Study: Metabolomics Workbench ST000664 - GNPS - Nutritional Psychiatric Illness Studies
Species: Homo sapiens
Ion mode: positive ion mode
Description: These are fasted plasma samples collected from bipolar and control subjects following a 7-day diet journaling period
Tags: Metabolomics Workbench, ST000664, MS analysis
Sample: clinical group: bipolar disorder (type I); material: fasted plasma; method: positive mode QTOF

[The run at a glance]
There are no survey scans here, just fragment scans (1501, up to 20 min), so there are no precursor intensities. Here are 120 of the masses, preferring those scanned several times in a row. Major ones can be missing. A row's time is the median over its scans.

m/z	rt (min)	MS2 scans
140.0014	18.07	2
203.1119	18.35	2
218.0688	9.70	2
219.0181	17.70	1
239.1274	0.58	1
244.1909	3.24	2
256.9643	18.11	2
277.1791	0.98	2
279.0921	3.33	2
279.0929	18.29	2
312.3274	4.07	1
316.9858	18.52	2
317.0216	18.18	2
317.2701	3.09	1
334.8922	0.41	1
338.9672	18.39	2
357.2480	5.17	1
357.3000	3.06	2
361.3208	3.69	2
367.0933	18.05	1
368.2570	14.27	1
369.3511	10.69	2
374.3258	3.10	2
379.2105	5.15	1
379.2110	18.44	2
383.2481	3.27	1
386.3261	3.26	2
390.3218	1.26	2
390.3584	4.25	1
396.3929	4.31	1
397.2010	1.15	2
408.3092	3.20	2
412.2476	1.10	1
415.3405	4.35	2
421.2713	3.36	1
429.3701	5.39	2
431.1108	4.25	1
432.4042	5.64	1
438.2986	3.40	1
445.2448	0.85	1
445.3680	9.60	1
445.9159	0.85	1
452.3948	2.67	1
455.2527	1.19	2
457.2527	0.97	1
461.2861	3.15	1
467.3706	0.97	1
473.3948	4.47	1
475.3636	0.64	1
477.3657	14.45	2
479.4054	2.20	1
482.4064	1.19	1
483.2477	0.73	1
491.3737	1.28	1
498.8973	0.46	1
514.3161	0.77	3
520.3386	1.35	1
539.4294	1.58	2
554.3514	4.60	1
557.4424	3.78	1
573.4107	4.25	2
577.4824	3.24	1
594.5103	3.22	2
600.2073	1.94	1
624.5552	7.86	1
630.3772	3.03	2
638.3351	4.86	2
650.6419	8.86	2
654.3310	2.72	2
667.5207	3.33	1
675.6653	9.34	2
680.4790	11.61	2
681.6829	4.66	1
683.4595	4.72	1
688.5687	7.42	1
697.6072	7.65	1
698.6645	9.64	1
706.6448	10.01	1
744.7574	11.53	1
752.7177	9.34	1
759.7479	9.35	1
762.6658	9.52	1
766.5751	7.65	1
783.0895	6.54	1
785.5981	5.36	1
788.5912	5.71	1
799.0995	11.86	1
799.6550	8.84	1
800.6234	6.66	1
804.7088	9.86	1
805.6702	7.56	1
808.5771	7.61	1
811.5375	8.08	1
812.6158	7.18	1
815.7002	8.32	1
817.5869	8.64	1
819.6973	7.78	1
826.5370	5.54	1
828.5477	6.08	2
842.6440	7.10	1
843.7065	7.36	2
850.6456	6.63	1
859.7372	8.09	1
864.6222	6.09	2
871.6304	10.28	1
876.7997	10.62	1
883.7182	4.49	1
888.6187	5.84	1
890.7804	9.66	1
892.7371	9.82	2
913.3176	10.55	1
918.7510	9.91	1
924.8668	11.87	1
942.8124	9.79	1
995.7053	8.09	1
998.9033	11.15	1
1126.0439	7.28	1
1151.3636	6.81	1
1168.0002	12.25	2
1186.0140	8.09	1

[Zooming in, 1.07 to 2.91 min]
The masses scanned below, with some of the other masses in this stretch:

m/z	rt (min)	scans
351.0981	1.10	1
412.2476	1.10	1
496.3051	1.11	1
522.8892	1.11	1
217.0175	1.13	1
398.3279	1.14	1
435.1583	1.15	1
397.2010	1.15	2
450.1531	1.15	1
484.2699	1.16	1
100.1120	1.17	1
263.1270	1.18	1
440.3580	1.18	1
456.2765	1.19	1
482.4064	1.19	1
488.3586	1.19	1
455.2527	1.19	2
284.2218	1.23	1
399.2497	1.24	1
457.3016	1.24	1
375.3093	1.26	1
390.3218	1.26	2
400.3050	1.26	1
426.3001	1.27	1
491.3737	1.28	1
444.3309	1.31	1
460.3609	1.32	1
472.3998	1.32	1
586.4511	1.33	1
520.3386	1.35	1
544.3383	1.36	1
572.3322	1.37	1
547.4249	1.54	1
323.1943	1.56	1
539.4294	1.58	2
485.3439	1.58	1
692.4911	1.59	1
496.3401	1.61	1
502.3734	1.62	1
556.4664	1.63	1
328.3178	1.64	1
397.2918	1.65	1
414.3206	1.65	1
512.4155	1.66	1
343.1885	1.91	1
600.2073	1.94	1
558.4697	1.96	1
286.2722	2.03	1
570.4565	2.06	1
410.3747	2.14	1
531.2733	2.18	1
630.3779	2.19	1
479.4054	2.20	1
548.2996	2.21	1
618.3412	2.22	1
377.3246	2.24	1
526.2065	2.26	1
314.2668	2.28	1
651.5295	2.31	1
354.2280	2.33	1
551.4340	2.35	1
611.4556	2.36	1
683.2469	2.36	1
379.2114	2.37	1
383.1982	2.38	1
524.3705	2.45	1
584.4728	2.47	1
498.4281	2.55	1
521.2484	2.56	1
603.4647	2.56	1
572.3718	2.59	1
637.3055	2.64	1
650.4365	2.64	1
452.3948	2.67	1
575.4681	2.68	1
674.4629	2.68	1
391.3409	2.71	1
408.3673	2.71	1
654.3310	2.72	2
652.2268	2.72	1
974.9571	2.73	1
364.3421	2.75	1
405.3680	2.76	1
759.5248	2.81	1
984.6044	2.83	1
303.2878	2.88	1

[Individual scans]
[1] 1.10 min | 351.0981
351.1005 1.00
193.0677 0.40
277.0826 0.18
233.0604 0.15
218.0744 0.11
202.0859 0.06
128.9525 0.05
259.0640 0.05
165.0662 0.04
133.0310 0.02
Composition C19H20KO4+; not identified further. Another ion of the same compound would help confirm this.

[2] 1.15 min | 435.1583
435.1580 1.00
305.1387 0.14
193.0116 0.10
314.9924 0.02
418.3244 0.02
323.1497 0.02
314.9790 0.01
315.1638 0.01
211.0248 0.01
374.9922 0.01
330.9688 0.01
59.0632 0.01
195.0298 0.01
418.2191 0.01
Tentative composition C24H28KO5+. Another ion of the same compound would help confirm this.

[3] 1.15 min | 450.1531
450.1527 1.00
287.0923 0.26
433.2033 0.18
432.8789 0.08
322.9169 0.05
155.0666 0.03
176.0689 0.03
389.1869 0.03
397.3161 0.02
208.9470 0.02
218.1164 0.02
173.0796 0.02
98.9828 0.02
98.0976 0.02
Low-mass fragments fit 98.0976 C6H12N+.

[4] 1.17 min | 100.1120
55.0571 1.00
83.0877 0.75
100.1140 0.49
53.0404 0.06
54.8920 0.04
Composition C6H14N+; not identified further.

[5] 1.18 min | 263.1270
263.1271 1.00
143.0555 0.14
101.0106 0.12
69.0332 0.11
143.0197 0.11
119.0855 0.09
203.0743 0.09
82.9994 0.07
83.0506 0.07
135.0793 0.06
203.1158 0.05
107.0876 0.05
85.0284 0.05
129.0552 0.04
Tentative composition C15H19O4+. This scan alone may not settle the call.

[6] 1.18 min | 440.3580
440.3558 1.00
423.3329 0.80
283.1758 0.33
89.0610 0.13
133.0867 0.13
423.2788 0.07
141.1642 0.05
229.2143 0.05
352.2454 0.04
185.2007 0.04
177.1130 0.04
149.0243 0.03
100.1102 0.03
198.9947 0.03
[M+NH4]+ of C22H46O7; a weak lead is CCCCCCCCCCOCCOCCOCCOCCOCCOCCO or something close to it. Estimated probability 0.58.
Peak assignments:
  133.0867: C6H13O3+
  141.1642: C10H21+
  177.1130: C8H17O4+
  283.1758: C12H27O7+
  423.3329: C22H47O7+ (NH3 lost)
  440.3558: precursor

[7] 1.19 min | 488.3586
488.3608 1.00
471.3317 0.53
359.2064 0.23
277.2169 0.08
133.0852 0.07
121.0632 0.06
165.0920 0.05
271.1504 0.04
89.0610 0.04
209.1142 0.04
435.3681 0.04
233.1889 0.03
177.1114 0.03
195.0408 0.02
Ion C26H50NO7+, likely [M+NH4]+ of C26H46O7; structure open. Estimated probability 0.92. Class: Benzene and substituted derivatives. This scan alone may not settle the call.
Peak assignments:
  165.0920: C10H13O2+
  233.1889: C16H25O+
  359.2064: C18H31O7+
  471.3317: C26H47O7+ (NH3 lost)
  488.3608: precursor
Structure candidates for C26H46O7 [M+NH4]+, most likely first:
  CC(C)(C)CC(C)(C)c1ccc(OCCOCCOCCOCCOCCOCCO)cc1: 47%
  something else: 53%

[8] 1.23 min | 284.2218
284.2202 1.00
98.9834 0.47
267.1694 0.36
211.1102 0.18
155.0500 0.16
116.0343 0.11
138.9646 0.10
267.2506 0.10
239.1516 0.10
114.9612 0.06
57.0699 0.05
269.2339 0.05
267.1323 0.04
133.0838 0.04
Low-mass fragments fit 116.0343 C4H6NO3+, 57.0699 C4H9+.

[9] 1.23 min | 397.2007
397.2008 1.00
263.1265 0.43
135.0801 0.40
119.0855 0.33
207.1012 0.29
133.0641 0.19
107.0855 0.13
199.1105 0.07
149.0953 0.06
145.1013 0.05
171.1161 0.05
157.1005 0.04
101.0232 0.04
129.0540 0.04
Tentative composition C24H29O5+. Estimated probability 0.58.
Peak assignments:
  101.0232: C4H5O3+
  107.0855: C8H11+
  119.0855: C9H11+
  129.0540: C6H9O3+
  133.0641: C9H9O+
  135.0801: C9H11O+
  145.1013: C11H13+
  149.0953: C10H13O+
  157.1005: C12H13+
  171.1161: C13H15+
  207.1012: C12H15O3+
  263.1265: C15H19O4+
  397.2008: precursor
Structure candidates for C24H30O6 [M+H-H2O]+, most likely first:
  Dimethyldibenzylidene sorbitol, Cc1ccc(C2OC3COC(c4ccc(C)c(C)c4)OC3C(C(O)CO)O2)cc1C: 10%
  Cc1cc(C)cc(C2OC3COC(c4cc(C)cc(C)c4)OC3C(C(O)CO)O2)c1: 3%
  something else: 87%

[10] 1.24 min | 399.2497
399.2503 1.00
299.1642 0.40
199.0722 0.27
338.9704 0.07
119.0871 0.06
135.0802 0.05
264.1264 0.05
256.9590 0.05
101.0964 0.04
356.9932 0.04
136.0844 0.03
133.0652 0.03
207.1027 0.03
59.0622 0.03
[M+H]+ of C18H39O7P; best candidate, uncertain: Tri(butoxyethyl)phosphate, CCCCOCCOP(=O)(OCCOCCCC)OCCOCCCC. Estimated probability 0.58.
Peak assignments:
  101.0964: C6H13O+
  133.0652: C9H9O+
  135.0802: C9H11O+
  199.0722: C6H16O5P+
  207.1027: C12H15O3+
  299.1642: C12H28O6P+
  399.2503: precursor
Structure candidates for C18H39O7P [M+H]+, most likely first:
  Tri(butoxyethyl)phosphate, CCCCOCCOP(=O)(OCCOCCCC)OCCOCCCC: 65%
  tris[1-(2-methylpropoxy)ethyl] phosphate, CC(C)COC(C)OP(=O)(OC(C)OCC(C)C)OC(C)OCC(C)C: 10%
  something else: 25%

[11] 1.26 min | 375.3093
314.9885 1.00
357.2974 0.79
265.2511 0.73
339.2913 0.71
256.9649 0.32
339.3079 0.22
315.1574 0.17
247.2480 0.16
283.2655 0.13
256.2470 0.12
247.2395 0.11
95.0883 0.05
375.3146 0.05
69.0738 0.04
Tentative composition C21H43O5+. Another ion of the same compound would help confirm this.

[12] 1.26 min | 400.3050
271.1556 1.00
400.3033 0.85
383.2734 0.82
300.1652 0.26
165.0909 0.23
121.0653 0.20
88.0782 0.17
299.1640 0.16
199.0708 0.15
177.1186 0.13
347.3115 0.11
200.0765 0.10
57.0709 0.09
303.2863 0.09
Low-mass fragments fit 121.0653 C8H9O+, 57.0709 C4H9+.

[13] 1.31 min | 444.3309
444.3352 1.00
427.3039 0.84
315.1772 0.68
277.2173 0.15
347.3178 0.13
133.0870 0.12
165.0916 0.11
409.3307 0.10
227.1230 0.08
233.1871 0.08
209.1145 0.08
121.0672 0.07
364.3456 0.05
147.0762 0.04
[M+NH4]+ of C24H42O6; best candidate, uncertain: CC(C)(C)CC(C)(C)c1ccc(OCCOCCOCCOCCOCCO)cc1. Estimated probability 0.70. Class: Benzene and substituted derivatives. This scan alone may not settle the call.
Peak assignments:
  165.0916: C10H13O2+
  347.3178: C20H43O4+ (C4H3NO2 lost)
  427.3039: C24H43O6+ (NH3 lost)
  444.3352: precursor
Structure candidates for C24H42O6 [M+NH4]+, most likely first:
  CC(C)(C)CC(C)(C)c1ccc(OCCOCCOCCOCCOCCO)cc1: 70%
  CCCCCC(C)(C)c1ccc(OCCOCCOCCOCCOCCO)cc1: 3%
  something else: 27%

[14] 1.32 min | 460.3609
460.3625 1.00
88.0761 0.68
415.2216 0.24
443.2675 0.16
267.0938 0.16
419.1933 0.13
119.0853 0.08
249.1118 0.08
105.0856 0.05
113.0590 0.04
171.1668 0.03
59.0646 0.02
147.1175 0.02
Composition C23H51NNaO6+; not identified further. Another ion of the same compound would help confirm this.

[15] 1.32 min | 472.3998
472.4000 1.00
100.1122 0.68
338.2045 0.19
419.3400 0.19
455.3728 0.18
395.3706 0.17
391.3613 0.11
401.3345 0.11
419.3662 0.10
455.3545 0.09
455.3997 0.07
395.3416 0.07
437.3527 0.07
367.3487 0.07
Tentative composition C27H54NO5+.

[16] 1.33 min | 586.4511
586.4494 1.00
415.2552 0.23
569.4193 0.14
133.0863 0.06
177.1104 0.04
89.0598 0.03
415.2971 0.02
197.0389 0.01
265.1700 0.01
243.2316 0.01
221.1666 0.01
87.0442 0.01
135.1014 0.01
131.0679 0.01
[M+NH4]+ of C29H60O10; a weak lead is CCCCCCCCCCCOCCOCCOCCOCCOCCOCCOCCOCCOCCO or something close to it. Estimated probability 0.50.
Peak assignments:
  87.0442: C4H7O2+
  89.0598: C4H9O2+
  133.0863: C6H13O3+
  243.2316: C15H31O2+
  415.2552: C18H39O10+
  586.4494: precursor
Structure candidates for C29H60O10 [M+NH4]+, most likely first:
  CCCCCCCCCCCOCCOCCOCCOCCOCCOCCOCCOCCOCCO: 24%
  CCCCCCCCCC(C)OCCOCCOCCOCCOCCOCCOCCOCCOCCO (in silico): 5%
  something else: 71%

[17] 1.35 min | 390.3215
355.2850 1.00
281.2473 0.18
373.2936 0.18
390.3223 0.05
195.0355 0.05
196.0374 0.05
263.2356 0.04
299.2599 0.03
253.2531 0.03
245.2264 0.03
Ion C21H44NO5+, likely [M+NH4]+ of C21H40O5; structure open. Estimated probability 0.99. Class: Glycerolipids.
Peak assignments:
  281.2473: C18H33O2+
  355.2850: C21H39O4+ (H2O + NH3 lost)
  373.2936: C21H41O5+ (NH3 lost)
  390.3223: precursor

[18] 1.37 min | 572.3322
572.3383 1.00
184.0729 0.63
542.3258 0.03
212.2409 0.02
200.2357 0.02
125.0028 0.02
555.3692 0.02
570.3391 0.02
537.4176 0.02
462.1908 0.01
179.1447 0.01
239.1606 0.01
Tentative composition C29H51NO8P+.
Peak assignments:
  184.0729: C5H15NO4P+
  542.3258: C28H49NO7P+ (CH2O lost)
  572.3383: precursor

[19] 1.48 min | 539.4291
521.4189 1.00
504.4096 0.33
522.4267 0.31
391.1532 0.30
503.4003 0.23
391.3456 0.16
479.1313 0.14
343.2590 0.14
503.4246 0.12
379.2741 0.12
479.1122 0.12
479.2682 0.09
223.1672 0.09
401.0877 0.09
Tentative composition C32H59O6+. This scan alone may not settle the call.

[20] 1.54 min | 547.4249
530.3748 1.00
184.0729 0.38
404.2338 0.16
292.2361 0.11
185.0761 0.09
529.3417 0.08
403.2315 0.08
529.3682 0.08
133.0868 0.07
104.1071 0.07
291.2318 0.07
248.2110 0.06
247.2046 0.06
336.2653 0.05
Low-mass fragments fit 133.0868 C6H13O3+, 104.1071 C5H14NO+.

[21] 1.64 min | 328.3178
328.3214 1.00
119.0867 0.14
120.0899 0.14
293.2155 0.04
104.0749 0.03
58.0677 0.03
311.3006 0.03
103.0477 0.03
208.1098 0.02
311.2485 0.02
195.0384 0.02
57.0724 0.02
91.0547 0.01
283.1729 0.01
Low-mass fragments fit 119.0867 C9H11+, 91.0547 C7H7+.

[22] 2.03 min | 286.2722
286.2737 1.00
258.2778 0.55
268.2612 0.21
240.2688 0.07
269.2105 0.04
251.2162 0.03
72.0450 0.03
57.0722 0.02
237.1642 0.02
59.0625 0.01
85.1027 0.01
Neutral losses: H2O to 268.2612, CO to 258.2778, CH2O2 to 240.2688.

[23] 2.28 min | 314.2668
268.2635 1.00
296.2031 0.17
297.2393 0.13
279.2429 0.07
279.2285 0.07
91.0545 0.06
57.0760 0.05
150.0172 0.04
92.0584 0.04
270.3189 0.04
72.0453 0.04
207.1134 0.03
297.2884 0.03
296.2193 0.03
Neutral losses: CH2O2 to 268.2635. Ranked ion formulas (unconfirmed): C18H36NO3+, score 0.65. Top candidate: [M+H]+ of C18H35NO3. Assuming C18H36NO3+: assigned product ions: 268.2635 C17H34NO+, 91.0545 C7H7+.

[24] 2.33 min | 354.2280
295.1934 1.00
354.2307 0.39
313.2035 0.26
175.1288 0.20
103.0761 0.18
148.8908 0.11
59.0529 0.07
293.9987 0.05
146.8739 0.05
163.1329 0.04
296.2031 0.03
Low-mass fragments fit 103.0761 C5H11O2+.

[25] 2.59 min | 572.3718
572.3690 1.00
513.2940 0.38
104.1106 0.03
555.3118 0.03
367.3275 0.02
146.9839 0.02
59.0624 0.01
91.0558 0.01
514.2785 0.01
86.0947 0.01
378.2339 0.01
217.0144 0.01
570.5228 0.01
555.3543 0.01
Tentative composition C28H56NNaO7P+. This scan alone may not settle the call. Estimated probability 0.64.
Peak assignments:
  146.9839: C4H4O4P+
  513.2940: C25H47NaO7P+ (C3H9N lost)
  572.3690: precursor

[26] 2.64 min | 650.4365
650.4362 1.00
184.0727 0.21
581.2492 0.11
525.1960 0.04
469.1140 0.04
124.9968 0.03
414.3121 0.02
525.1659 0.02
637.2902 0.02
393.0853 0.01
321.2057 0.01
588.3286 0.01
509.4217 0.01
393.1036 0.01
Likely the lipid PC 25:1;O (C33H64NO9P, [M+H]+).

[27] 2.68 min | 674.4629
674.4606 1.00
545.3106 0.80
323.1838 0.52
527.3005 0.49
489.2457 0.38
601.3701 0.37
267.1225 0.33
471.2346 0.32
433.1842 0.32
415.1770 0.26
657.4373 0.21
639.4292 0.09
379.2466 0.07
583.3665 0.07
[M+NH4]+ of C39H60O8, probably CC(C)(C)c1cc(CCC(=O)OCC(CO)(CO)COC(=O)CCc2cc(C(C)(C)C)c(O)c(C(C)(C)C)c2)cc(C(C)(C)C)c1O. Estimated probability 0.71.
Peak assignments:
  267.1225: C14H19O5+
  323.1838: C18H27O5+
  379.2466: C22H35O5+
  433.1842: C23H29O8+
  545.3106: C31H45O8+
  639.4292: C39H59O7+ (H2O + NH3 lost)
  657.4373: C39H61O8+ (NH3 lost)
  674.4606: precursor
Structure candidates for C39H60O8 [M+NH4]+, most likely first:
  CC(C)(C)c1cc(CCC(=O)OCC(CO)(CO)COC(=O)CCc2cc(C(C)(C)C)c(O)c(C(C)(C)C)c2)cc(C(C)(C)C)c1O: 71%
  something else: 29%

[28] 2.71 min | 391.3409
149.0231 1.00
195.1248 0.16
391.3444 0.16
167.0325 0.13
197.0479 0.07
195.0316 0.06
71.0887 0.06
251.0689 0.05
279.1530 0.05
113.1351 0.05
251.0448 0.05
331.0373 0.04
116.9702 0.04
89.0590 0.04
Composition C22H47O5+; not identified further. This scan alone may not settle the call.

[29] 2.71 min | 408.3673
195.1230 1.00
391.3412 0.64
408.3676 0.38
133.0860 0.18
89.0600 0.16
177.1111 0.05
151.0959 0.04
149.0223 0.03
[M+NH4]+ of C22H46O5; a weak lead is 2-[2-[2-(2-tetradecoxyethoxy)ethoxy]ethoxy]ethanol, CCCCCCCCCCCCCCOCCOCCOCCOCCO or something close to it. Estimated probability 0.51.
Peak assignments:
  151.0959: C6H15O4+
  195.1230: C8H19O5+
  391.3412: C22H47O5+ (NH3 lost)
  408.3676: precursor

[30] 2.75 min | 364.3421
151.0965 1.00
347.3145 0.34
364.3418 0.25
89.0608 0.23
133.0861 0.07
Likely 2-[2-(2-tetradecoxyethoxy)ethoxy]ethanol, CCCCCCCCCCCCCCOCCOCCOCCO or a close isomer (C20H42O4, [M+NH4]+). Estimated probability 0.72.
Peak assignments:
  151.0965: C6H15O4+
  347.3145: C20H43O4+ (NH3 lost)
  364.3418: precursor

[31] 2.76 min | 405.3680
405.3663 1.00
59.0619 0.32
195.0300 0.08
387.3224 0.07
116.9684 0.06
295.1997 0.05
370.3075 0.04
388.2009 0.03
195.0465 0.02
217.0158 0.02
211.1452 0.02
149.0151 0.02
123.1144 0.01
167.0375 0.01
Composition C22H49N2O4+; not identified further. Another ion of the same compound would help confirm this.

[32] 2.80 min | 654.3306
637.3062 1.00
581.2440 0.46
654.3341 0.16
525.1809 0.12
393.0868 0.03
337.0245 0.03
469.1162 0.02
[M+NH4]+ of C33H50O8P2; best candidate, uncertain: CC(C)(C)c1ccc(OP2(=O)OCC3(CO2)COP(=O)(Oc2ccc(C(C)(C)C)cc2C(C)(C)C)OC3)c(C(C)(C)C)c1. Estimated probability 0.63.
Peak assignments:
  525.1809: C25H35O8P2+
  581.2440: C29H43O8P2+ (C4H11N lost)
  637.3062: C33H51O8P2+ (NH3 lost)
  654.3341: precursor
Structure candidates for C33H50O8P2 [M+NH4]+, most likely first:
  CC(C)(C)c1ccc(OP2(=O)OCC3(CO2)COP(=O)(Oc2ccc(C(C)(C)C)cc2C(C)(C)C)OC3)c(C(C)(C)C)c1: 63%
  something else: 37%

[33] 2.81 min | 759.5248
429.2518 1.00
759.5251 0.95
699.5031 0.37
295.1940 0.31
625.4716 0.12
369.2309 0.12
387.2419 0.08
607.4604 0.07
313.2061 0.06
Tentatively the lipid PC 32:4;O (C40H72NO9P, [M+NH4]+). This scan alone may not settle the call. Estimated probability 0.62.

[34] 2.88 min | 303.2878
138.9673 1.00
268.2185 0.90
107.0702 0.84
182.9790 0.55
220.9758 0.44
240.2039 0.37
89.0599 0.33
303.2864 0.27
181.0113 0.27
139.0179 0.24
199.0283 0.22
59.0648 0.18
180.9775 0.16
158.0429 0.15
Low-mass fragments fit 107.0702 C4H11O3+, 89.0599 C4H9O2+. Commonly read as 89.0599 (polyethylene glycol unit), though other structures fit.

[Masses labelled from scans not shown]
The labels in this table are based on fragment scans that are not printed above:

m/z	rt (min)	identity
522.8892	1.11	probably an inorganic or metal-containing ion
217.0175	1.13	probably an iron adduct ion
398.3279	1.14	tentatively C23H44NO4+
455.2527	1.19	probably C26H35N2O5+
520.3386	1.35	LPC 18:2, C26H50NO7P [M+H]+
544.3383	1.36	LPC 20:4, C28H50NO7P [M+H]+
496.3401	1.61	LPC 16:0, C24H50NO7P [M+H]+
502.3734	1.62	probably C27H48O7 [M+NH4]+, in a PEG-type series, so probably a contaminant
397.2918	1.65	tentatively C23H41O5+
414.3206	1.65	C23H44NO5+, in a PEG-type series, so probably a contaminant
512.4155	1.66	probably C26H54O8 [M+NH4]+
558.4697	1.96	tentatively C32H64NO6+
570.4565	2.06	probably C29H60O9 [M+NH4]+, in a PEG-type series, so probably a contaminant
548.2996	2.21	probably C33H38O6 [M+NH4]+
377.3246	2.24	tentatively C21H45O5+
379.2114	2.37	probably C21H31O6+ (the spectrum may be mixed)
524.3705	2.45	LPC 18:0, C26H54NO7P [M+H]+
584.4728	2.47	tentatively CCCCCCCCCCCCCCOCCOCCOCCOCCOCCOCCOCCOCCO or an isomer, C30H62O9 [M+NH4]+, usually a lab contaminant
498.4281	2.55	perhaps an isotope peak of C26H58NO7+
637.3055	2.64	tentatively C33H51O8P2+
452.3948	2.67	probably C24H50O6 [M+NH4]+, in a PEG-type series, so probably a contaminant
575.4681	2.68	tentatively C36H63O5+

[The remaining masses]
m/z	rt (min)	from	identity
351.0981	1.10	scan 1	probably C19H20KO4+
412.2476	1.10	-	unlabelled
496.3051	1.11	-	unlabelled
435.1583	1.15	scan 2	tentatively C24H28KO5+
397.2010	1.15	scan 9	tentatively C24H29O5+
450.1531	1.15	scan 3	unlabelled
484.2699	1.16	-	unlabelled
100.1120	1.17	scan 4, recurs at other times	probably C6H14N+ (perhaps background, or a peak's tail)
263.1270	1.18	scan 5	tentatively C15H19O4+
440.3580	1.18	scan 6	tentatively CCCCCCCCCCOCCOCCOCCOCCOCCOCCO or an isomer, C22H46O7 [M+NH4]+, usually a lab contaminant
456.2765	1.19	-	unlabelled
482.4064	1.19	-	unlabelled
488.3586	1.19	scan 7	probably C26H46O7 [M+NH4]+
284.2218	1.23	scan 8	unlabelled
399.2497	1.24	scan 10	tentatively Tri(butoxyethyl)phosphate, C18H39O7P [M+H]+, usually a lab contaminant
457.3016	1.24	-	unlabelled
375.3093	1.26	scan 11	tentatively C21H43O5+
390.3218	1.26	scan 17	probably C21H40O5 [M+NH4]+
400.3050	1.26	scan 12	unlabelled
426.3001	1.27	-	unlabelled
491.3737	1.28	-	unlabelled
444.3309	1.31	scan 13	tentatively CC(C)(C)CC(C)(C)c1ccc(OCCOCCOCCOCCOCCO)cc1, C24H42O6 [M+NH4]+, usually a lab contaminant
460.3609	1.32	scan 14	probably C23H51NNaO6+
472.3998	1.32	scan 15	tentatively C27H54NO5+
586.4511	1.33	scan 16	tentatively CCCCCCCCCCCOCCOCCOCCOCCOCCOCCOCCOCCOCCO or an isomer, C29H60O10 [M+NH4]+, usually a lab contaminant
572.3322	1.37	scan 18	tentatively C29H51NO8P+
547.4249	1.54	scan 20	unlabelled
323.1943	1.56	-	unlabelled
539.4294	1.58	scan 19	tentatively C32H59O6+
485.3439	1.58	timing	probably [M+H]+ of the molecule that gives 502.3734 (C27H48O7), in a PEG-type series, so probably a contaminant
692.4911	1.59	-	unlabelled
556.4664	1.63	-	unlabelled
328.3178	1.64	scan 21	unlabelled
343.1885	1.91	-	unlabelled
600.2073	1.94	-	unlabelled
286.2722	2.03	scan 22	unlabelled
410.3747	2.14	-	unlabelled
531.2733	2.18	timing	probably [M+H]+ of the molecule that gives 548.2996 (C33H38O6)
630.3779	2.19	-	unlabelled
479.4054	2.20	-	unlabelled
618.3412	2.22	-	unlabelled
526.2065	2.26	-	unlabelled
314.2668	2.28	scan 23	unlabelled
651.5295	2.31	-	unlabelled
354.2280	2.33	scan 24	unlabelled
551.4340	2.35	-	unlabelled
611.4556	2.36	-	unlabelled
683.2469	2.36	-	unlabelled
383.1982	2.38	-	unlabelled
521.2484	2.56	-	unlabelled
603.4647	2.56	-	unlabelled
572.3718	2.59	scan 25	tentatively C28H56NNaO7P+
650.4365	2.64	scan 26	likely PC 25:1;O, C33H64NO9P [M+H]+
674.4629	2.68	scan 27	likely CC(C)(C)c1cc(CCC(=O)OCC(CO)(CO)COC(=O)CCc2cc(C(C)(C)C)c(O)c(C(C)(C)C)c2)cc(C(C)(C)C)c1O, C39H60O8 [M+NH4]+, usually a lab contaminant
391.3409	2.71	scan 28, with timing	probably [M+H]+ of the molecule that gives 408.3673 (C22H46O5), usually a lab contaminant
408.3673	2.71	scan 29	tentatively 2-[2-[2-(2-tetradecoxyethoxy)ethoxy]ethoxy]ethanol or an isomer, C22H46O5 [M+NH4]+, usually a lab contaminant
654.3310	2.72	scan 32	tentatively CC(C)(C)c1ccc(OP2(=O)OCC3(CO2)COP(=O)(Oc2ccc(C(C)(C)C)cc2C(C)(C)C)OC3)c(C(C)(C)C)c1, C33H50O8P2 [M+NH4]+, usually a lab contaminant
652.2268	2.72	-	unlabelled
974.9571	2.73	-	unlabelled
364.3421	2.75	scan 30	likely 2-[2-(2-tetradecoxyethoxy)ethoxy]ethanol or an isomer, C20H42O4 [M+NH4]+, usually a lab contaminant
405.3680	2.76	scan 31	probably C22H49N2O4+
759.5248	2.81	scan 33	tentatively PC 32:4;O, C40H72NO9P [M+NH4]+
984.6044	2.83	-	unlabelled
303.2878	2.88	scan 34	unlabelled

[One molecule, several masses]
- At 1.62 min, 2 masses probably come from one molecule, C27H48O7, in a PEG-type series, so probably a contaminant: 502.3734 [M+NH4]+ and 485.3439 [M+H]+.
- At 2.21 min, 2 masses probably come from one molecule, C33H38O6: 548.2996 [M+NH4]+ and 531.2733 [M+H]+.
- At 2.71 min, 2 masses probably come from one molecule, tentatively 2-[2-[2-(2-tetradecoxyethoxy)ethoxy]ethoxy]ethanol or an isomer (C22H46O5), usually a lab contaminant: 408.3673 [M+NH4]+ and 391.3409 [M+H]+.